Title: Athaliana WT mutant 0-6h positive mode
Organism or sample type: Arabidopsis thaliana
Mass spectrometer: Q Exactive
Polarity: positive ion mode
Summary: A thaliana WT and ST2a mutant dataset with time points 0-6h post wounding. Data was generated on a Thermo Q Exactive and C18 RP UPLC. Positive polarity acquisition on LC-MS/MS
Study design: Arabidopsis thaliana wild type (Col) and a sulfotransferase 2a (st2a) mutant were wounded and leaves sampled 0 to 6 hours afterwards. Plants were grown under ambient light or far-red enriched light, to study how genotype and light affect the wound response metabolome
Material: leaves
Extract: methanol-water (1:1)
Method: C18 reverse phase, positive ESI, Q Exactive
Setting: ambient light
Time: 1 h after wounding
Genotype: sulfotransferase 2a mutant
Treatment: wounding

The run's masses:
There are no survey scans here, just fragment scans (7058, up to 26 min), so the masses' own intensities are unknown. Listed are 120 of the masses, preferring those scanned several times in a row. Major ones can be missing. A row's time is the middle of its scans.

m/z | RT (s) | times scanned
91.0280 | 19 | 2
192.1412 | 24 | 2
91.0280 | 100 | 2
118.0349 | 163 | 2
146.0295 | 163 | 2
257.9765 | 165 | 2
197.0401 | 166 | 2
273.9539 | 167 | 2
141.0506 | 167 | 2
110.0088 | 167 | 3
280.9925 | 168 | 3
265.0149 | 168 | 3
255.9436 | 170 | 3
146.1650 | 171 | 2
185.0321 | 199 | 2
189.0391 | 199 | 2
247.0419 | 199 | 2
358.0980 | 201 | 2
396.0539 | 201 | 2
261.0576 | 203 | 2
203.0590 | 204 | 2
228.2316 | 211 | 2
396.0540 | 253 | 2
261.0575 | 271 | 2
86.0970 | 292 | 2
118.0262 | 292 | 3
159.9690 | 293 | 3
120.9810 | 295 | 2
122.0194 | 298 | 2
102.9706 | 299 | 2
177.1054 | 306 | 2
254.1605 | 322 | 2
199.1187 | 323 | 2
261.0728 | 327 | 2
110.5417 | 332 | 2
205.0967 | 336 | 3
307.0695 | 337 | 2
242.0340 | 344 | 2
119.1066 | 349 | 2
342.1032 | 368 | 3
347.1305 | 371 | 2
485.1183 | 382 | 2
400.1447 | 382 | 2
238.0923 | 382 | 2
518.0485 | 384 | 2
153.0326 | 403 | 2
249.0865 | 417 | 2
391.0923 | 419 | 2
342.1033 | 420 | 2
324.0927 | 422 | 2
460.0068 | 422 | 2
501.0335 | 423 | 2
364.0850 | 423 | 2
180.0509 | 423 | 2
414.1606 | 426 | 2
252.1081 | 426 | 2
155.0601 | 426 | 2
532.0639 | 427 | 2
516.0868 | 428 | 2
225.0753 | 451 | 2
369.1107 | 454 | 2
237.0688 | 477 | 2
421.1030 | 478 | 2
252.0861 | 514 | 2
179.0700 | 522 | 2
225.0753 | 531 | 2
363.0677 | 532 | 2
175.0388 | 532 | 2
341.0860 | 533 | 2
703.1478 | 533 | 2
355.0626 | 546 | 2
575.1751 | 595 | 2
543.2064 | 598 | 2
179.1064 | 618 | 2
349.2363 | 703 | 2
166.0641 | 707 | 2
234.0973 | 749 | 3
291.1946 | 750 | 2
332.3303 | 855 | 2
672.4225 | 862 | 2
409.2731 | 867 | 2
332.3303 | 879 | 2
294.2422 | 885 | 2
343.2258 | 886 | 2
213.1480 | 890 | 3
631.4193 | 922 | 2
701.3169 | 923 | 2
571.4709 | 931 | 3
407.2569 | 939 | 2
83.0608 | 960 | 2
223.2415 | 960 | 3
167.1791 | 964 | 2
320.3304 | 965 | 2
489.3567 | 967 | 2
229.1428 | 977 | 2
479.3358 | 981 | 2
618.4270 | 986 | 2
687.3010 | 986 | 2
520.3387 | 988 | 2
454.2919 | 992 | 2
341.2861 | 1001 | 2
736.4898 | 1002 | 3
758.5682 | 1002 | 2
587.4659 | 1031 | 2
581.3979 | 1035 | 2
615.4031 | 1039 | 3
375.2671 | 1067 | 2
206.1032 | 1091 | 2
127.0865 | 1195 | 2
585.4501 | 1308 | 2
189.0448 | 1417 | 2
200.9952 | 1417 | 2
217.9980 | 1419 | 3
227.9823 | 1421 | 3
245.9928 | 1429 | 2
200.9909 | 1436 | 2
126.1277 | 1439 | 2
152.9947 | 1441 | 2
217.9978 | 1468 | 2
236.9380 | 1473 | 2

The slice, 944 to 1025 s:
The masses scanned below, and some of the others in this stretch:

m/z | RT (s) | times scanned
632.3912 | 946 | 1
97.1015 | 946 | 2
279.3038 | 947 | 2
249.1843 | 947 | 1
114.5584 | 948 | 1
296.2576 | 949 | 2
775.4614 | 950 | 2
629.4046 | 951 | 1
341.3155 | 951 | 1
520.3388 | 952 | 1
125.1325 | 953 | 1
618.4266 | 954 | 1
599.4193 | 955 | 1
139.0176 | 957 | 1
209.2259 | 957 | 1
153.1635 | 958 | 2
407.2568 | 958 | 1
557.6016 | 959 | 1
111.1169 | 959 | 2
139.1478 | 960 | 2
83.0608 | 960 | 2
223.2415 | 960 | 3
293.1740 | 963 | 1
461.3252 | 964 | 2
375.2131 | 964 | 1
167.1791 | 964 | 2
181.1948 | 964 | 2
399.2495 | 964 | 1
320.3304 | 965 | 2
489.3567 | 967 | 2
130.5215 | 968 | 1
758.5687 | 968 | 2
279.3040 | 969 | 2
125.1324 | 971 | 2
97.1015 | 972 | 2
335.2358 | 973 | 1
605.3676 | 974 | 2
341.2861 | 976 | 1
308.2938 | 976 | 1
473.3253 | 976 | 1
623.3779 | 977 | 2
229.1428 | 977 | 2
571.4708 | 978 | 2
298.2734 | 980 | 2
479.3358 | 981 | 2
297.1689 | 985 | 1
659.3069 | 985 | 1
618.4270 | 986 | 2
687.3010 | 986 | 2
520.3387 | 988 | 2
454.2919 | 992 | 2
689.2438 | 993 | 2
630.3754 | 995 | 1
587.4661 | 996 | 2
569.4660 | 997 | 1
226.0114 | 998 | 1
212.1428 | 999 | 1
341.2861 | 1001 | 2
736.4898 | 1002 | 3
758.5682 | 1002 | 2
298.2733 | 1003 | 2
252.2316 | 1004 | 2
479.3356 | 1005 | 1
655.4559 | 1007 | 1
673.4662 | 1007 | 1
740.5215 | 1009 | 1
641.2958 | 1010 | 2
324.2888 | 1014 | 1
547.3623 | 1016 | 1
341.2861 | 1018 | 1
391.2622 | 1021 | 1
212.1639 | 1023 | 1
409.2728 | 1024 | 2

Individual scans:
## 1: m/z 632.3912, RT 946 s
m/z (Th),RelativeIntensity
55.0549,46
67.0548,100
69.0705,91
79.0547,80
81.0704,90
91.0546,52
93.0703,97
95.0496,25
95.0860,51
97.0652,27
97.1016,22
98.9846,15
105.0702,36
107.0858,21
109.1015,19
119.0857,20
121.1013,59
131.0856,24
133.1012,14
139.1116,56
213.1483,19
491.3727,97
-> By mass alone: 93.0703 C7H9+, 81.0704 C6H9+, 79.0547 C6H7+, 69.0705 C5H9+, 67.0548 C5H7+. Ranked ion formulas (unconfirmed): C32H59NO9P+ 0.40. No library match.

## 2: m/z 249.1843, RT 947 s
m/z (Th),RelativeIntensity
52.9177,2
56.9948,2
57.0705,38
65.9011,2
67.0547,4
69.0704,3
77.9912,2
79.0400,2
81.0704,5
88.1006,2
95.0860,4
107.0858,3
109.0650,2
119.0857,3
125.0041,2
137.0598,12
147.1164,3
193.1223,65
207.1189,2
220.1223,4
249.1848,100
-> Precursor loses C4H8 to 193.1223. Peaks explained: 193.1223 C12H17O2+, 57.0705 C4H9+. [M+H]+ of C16H24O2, probably 3',5'-Bis(tert-butyl)-4'-hydroxyacetophenone, CC(=O)c1cc(C(C)(C)C)c(O)c(C(C)(C)C)c1. Confidence 0.73.
Possible structures for C16H24O2 [M+H]+ (probability):
  3',5'-Bis(tert-butyl)-4'-hydroxyacetophenone, CC(=O)c1cc(C(C)(C)C)c(O)c(C(C)(C)C)c1, p=0.73
  1-(3,5-ditert-butyl-2-hydroxyphenyl)ethanone, CC(=O)c1cc(C(C)(C)C)cc(C(C)(C)C)c1O, p=0.03
  7-tert-butyl-2,2,8-trimethyl-3,4-dihydrochromen-6-ol, Cc1c2c(cc(O)c1C(C)(C)C)CCC(C)(C)O2, p=0.03
  something else, p=0.21

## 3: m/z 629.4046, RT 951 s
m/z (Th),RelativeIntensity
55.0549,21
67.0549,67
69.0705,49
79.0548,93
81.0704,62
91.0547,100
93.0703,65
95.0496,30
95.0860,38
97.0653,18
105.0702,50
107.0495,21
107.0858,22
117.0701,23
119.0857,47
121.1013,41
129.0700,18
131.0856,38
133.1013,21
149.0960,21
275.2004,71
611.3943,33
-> Assigned ions: 91.0547 C7H7+, 79.0548 C6H7+. Likely formula C37H56O8 ([M+H]+, ion C37H57O8+). Confidence 0.75.

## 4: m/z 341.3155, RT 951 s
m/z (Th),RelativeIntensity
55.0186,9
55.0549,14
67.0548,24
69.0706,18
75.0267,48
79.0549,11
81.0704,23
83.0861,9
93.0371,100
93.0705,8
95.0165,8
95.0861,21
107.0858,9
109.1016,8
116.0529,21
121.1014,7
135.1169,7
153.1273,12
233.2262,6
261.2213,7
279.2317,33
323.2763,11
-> By mass alone: 95.0861 C7H11+, 81.0704 C6H9+, 69.0706 C5H9+, 67.0548 C5H7+, 55.0549 C4H7+. Formula: undetermined. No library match.

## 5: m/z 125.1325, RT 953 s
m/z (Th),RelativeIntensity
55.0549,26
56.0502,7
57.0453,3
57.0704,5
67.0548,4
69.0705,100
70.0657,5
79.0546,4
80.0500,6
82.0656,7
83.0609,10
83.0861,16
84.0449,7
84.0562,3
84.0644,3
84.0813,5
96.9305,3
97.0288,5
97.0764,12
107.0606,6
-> Fragment formulas: 83.0861 C6H11+, 69.0705 C5H9+, 55.0549 C4H7+. Ion formula C9H17+; adduct and structure open. Confidence 0.96.

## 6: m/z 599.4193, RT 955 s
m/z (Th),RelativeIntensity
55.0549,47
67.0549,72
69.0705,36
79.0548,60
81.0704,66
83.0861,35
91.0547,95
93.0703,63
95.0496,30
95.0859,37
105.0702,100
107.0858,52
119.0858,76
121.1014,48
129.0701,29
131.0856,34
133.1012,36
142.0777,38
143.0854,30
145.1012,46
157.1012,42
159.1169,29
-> By mass alone: 119.0858 C9H11+, 105.0702 C8H9+, 91.0547 C7H7+, 81.0704 C6H9+, 67.0549 C5H7+. Ranked ion formulas (unconfirmed): C39H55N2O3+ 0.39. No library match.

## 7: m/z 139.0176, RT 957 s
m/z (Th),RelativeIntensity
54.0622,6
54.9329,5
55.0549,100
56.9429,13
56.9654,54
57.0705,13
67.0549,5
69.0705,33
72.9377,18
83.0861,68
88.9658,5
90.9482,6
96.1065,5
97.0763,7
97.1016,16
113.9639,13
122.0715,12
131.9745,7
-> By mass alone: 55.0549 C4H7+. Formula: undetermined. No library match.

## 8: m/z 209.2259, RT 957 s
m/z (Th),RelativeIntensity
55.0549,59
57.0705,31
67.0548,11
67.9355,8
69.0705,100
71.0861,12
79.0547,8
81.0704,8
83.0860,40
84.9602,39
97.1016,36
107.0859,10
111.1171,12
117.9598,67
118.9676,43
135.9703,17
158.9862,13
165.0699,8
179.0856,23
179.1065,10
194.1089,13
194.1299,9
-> Assigned ions: 111.1171 C8H15+, 97.1016 C7H13+, 83.0860 C6H11+, 69.0705 C5H9+, 57.0705 C4H9+, 55.0549 C4H7+. Ion formula C15H29+; adduct and structure open. Confidence 0.98.

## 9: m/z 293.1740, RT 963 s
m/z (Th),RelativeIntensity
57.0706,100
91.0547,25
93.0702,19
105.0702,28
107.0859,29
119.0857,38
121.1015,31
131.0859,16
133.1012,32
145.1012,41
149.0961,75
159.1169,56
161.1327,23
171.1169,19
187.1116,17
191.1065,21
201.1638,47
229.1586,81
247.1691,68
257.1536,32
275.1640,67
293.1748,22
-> Fragments: 275.1640 C17H23O3+, 247.1691 C16H23O2+, 229.1586 C16H21O+, 149.0961 C10H13O+. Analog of parthenolide (C=C1C(=O)OC2C1CCC(C)=CCCC1(C)OC21); mass difference +44.0262, +C2H4O. (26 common, 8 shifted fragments) Ion C17H25O4+, neutral C17H24O4. Treat the relationship as a lead only.

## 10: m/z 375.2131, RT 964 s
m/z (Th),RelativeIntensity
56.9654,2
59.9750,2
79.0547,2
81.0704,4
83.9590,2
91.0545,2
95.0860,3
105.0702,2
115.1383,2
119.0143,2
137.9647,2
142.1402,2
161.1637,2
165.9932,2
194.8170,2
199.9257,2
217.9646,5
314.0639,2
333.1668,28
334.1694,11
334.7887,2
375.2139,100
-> Precursor loses C3H6 to 333.1668. Fragments: 333.1668 C17H26NaO5+, 95.0860 C7H11+, 81.0704 C6H9+. Likely formula C20H32O5 ([M+Na]+, ion C20H32NaO5+). Confidence 0.74.

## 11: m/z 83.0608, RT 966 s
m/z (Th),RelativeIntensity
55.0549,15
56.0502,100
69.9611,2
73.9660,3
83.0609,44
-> Precursor loses HCN to 56.0502. By mass alone: 56.0502 C3H6N+, 55.0549 C4H7+. Formula: undetermined. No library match.

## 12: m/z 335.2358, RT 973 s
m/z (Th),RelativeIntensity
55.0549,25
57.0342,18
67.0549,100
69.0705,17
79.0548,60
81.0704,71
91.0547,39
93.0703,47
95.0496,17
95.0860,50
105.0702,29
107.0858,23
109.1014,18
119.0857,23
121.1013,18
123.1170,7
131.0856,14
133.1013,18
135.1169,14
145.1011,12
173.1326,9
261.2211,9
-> Ranked ion formulas (unconfirmed): C24H31O+ 0.85. Under C24H31O+: peaks explained: 81.0704 C6H9+, 79.0548 C6H7+, 67.0549 C5H7+. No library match.

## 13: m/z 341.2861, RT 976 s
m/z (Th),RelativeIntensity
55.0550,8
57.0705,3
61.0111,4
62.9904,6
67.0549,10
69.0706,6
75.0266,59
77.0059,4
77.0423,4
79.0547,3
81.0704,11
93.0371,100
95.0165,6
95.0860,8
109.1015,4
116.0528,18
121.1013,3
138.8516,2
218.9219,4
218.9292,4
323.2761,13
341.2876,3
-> Precursor loses H2O to 323.2761. Ranked ion formulas (unconfirmed): C21H41OS+ 0.59. Under C21H41OS+: assigned product ions: 93.0371 C3H9OS+, 75.0266 C3H7S+. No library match.

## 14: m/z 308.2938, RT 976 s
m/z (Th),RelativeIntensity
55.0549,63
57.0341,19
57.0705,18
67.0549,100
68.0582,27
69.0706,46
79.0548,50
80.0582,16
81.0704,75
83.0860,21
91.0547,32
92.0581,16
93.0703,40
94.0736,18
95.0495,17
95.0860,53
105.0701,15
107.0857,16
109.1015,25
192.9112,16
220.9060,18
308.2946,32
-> Assigned product ions: 95.0860 C7H11+, 81.0704 C6H9+, 67.0549 C5H7+, 55.0549 C4H7+. Ion formula C20H38NO+; adduct and structure open. Confidence 0.98.

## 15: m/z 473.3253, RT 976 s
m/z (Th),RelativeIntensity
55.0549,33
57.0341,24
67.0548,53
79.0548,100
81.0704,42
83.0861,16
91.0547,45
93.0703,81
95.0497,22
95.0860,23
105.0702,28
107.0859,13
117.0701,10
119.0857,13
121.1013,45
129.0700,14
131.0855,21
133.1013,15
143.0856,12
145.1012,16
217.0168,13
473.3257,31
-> Assigned product ions: 93.0703 C7H9+, 91.0547 C7H7+, 79.0548 C6H7+, 67.0548 C5H7+. Ion formula C29H45O5+; adduct and structure open. Confidence 0.96.

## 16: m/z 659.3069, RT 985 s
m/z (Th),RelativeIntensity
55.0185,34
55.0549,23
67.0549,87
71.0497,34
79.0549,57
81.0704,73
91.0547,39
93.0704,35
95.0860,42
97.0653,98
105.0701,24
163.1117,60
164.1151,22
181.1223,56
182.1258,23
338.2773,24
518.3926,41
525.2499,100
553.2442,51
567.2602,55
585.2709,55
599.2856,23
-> By mass alone: 97.0653 C6H9O+, 95.0860 C7H11+, 81.0704 C6H9+, 79.0549 C6H7+, 67.0549 C5H7+. Ranked ion formulas (unconfirmed): C35H47O12+ 0.22. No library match.

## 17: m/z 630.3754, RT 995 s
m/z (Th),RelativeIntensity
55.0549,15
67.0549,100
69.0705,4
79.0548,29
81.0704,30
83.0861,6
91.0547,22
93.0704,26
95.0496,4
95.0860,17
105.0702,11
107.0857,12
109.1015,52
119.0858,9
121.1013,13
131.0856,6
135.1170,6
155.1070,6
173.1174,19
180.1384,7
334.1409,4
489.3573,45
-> Precursor loses C2H8NO4P to 489.3573. Ranked ion formulas (unconfirmed): C32H57NO9P+ 0.61. If right, neutral C32H56NO9P, [M+H]+. Under C32H57NO9P+: fragment formulas: 109.1015 C8H13+, 67.0549 C5H7+. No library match.

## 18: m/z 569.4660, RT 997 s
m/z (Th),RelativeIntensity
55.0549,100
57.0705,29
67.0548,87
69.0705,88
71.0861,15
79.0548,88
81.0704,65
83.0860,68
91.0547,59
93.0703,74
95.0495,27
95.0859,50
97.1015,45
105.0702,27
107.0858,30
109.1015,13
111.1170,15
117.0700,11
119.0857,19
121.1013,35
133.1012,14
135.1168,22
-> Ranked ion formulas (unconfirmed): C36H61N2O3+ 0.68. If right, neutral C36H60N2O3, [M+H]+. Under C36H61N2O3+: fragment formulas: 79.0548 C6H7+, 69.0705 C5H9+, 55.0549 C4H7+. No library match.

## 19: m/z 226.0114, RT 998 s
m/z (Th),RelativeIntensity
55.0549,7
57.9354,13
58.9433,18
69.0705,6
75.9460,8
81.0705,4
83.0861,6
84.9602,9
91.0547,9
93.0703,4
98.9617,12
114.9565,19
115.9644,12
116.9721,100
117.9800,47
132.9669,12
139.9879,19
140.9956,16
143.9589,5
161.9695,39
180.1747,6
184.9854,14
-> Reads as inorganic or metal-containing ion. Confidence 0.80.

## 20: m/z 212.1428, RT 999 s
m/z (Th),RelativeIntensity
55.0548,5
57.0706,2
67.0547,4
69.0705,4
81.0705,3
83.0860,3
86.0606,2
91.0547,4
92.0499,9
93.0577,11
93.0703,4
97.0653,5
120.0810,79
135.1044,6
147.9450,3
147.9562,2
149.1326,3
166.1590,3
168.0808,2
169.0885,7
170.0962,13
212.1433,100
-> Precursor loses C3H6 to 170.0962. Assigned product ions: 170.0962 C12H12N+, 120.0810 C8H10N+, 92.0499 C6H6N+. Tentatively N-phenyl-4-propan-2-ylaniline, CC(C)c1ccc(Nc2ccccc2)cc1 (C15H17N, [M+H]+). Confidence 0.64. Likely class: Benzene and substituted derivatives.
Possible structures for C15H17N [M+H]+ (probability):
  N-phenyl-4-propan-2-ylaniline, CC(C)c1ccc(Nc2ccccc2)cc1, p=0.64
  something else, p=0.36

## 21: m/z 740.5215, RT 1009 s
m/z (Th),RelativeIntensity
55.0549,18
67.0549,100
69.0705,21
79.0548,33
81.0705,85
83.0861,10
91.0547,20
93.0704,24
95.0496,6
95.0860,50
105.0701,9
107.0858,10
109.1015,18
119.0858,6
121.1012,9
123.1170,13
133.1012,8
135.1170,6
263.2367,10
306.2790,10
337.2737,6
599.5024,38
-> Fragment formulas: 81.0705 C6H9+, 67.0549 C5H7+. [M+H]+ of PE 36:4, C41H74NO8P (rule-based lipid annotation).

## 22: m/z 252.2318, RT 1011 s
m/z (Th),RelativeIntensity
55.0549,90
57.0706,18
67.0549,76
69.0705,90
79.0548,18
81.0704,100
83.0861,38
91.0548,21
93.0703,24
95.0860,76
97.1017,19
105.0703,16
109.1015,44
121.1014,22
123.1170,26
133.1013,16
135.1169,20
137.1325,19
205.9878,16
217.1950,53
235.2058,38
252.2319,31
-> Peaks explained: 217.1950 C16H25+, 95.0860 C7H11+, 81.0704 C6H9+, 69.0705 C5H9+, 67.0549 C5H7+, 55.0549 C4H7+. Ion formula C16H30NO+; adduct and structure open. Confidence 1.00. Likely class: Fatty Acyls.

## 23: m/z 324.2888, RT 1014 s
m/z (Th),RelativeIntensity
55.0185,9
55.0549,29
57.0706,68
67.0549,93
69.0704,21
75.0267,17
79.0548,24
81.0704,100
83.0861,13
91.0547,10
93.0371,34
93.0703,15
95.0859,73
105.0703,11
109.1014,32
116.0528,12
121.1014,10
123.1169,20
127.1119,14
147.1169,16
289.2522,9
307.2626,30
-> Assigned ions: 95.0859 C7H11+, 81.0704 C6H9+, 67.0549 C5H7+, 57.0706 C4H9+. Ion formula C20H38NO2+; adduct and structure open. Confidence 1.00.

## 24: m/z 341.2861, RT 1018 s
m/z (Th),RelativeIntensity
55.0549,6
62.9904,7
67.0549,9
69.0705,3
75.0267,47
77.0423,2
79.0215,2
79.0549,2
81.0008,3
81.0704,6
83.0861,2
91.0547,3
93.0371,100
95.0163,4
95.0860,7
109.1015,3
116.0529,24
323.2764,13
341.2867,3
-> Precursor loses H2O to 323.2764. By mass alone: 95.0860 C7H11+, 81.0704 C6H9+, 67.0549 C5H7+, 55.0549 C4H7+. Ranked ion formulas (unconfirmed): C21H41OS+ 0.45. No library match.

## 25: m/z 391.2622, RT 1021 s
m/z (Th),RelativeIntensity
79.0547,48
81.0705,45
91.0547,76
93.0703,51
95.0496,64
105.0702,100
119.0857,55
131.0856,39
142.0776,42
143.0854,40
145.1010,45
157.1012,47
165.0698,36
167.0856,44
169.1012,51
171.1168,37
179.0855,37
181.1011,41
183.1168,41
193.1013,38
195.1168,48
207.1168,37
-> Ion formula C27H35O2+; adduct and structure open. Another ion of the same compound would help confirm this. Confidence 0.94.

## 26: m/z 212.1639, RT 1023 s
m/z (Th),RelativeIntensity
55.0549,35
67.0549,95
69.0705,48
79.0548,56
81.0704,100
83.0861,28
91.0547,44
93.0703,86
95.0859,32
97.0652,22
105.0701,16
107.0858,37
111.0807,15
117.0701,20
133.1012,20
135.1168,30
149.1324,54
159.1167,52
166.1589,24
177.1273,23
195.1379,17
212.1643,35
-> Assigned ions: 159.1167 C12H15+, 149.1324 C11H17+, 93.0703 C7H9+, 81.0704 C6H9+, 79.0548 C6H7+, 67.0549 C5H7+. Ion formula C12H22NO2+; adduct and structure open. Confidence 1.00.
Possible structures (probability):
  12-amino-12-oxododecanoic acid, NC(=O)CCCCCCCCCCC(=O)O as [M+H-H2O]+ (in silico), p=0.06
  azacyclotridecane-2,13-dione, O=C1CCCCCCCCCCC(=O)N1 as [M+H]+, p=0.06
  something else, p=0.88

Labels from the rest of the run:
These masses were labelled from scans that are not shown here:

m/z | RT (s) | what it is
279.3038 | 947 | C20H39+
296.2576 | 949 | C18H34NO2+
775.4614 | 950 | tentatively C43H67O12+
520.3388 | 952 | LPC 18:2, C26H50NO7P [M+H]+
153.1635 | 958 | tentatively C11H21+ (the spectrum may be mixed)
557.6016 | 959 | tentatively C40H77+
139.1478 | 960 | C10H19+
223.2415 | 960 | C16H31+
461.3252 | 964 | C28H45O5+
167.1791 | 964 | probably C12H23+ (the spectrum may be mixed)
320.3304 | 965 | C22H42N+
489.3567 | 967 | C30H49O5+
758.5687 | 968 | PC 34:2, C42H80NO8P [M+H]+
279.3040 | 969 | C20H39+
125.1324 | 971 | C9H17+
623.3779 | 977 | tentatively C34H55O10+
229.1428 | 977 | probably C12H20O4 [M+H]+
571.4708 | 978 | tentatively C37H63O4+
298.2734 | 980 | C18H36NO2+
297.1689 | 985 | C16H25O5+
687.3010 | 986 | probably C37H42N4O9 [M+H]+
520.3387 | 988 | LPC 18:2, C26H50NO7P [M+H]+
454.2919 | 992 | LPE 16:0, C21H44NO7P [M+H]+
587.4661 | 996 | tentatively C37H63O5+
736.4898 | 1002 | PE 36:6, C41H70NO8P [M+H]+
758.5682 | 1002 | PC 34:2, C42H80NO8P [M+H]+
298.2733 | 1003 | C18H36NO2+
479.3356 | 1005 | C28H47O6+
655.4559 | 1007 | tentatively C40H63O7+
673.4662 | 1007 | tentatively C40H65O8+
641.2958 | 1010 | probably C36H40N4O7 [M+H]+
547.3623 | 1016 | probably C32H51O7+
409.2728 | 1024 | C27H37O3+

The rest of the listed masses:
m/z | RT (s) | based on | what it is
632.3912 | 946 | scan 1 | unknown
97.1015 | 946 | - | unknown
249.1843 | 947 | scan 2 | likely 3',5'-Bis(tert-butyl)-4'-hydroxyacetophenone, C16H24O2 [M+H]+, usually a lab contaminant
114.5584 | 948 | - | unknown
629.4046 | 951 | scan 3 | probably C37H56O8 [M+H]+
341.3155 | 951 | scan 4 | unknown
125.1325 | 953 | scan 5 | C9H17+
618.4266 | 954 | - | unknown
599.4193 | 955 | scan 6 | unknown
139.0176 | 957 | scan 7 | unknown
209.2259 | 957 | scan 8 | C15H29+
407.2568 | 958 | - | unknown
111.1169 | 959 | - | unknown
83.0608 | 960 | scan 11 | unknown
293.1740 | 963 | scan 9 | C17H25O4+
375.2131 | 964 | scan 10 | probably C20H32O5 [M+Na]+
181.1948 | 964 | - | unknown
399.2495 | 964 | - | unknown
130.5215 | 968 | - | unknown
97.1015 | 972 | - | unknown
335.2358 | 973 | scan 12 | unknown
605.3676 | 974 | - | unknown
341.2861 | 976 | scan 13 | unknown
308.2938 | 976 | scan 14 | C20H38NO+
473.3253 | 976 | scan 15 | C29H45O5+
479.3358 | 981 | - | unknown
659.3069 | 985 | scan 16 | unknown
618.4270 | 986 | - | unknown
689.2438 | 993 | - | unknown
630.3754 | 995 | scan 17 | unknown
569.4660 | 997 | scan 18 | unknown
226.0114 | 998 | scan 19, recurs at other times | probably an inorganic or metal-containing ion (perhaps background, or a peak's tail)
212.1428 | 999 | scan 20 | tentatively N-phenyl-4-propan-2-ylaniline, C15H17N [M+H]+, usually a lab contaminant
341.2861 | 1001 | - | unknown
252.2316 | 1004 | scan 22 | C16H30NO+
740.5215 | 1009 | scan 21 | PE 36:4, C41H74NO8P [M+H]+
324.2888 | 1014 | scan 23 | C20H38NO2+
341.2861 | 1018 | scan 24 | unknown
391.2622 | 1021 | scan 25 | probably C27H35O2+
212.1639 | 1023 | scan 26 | C12H22NO2+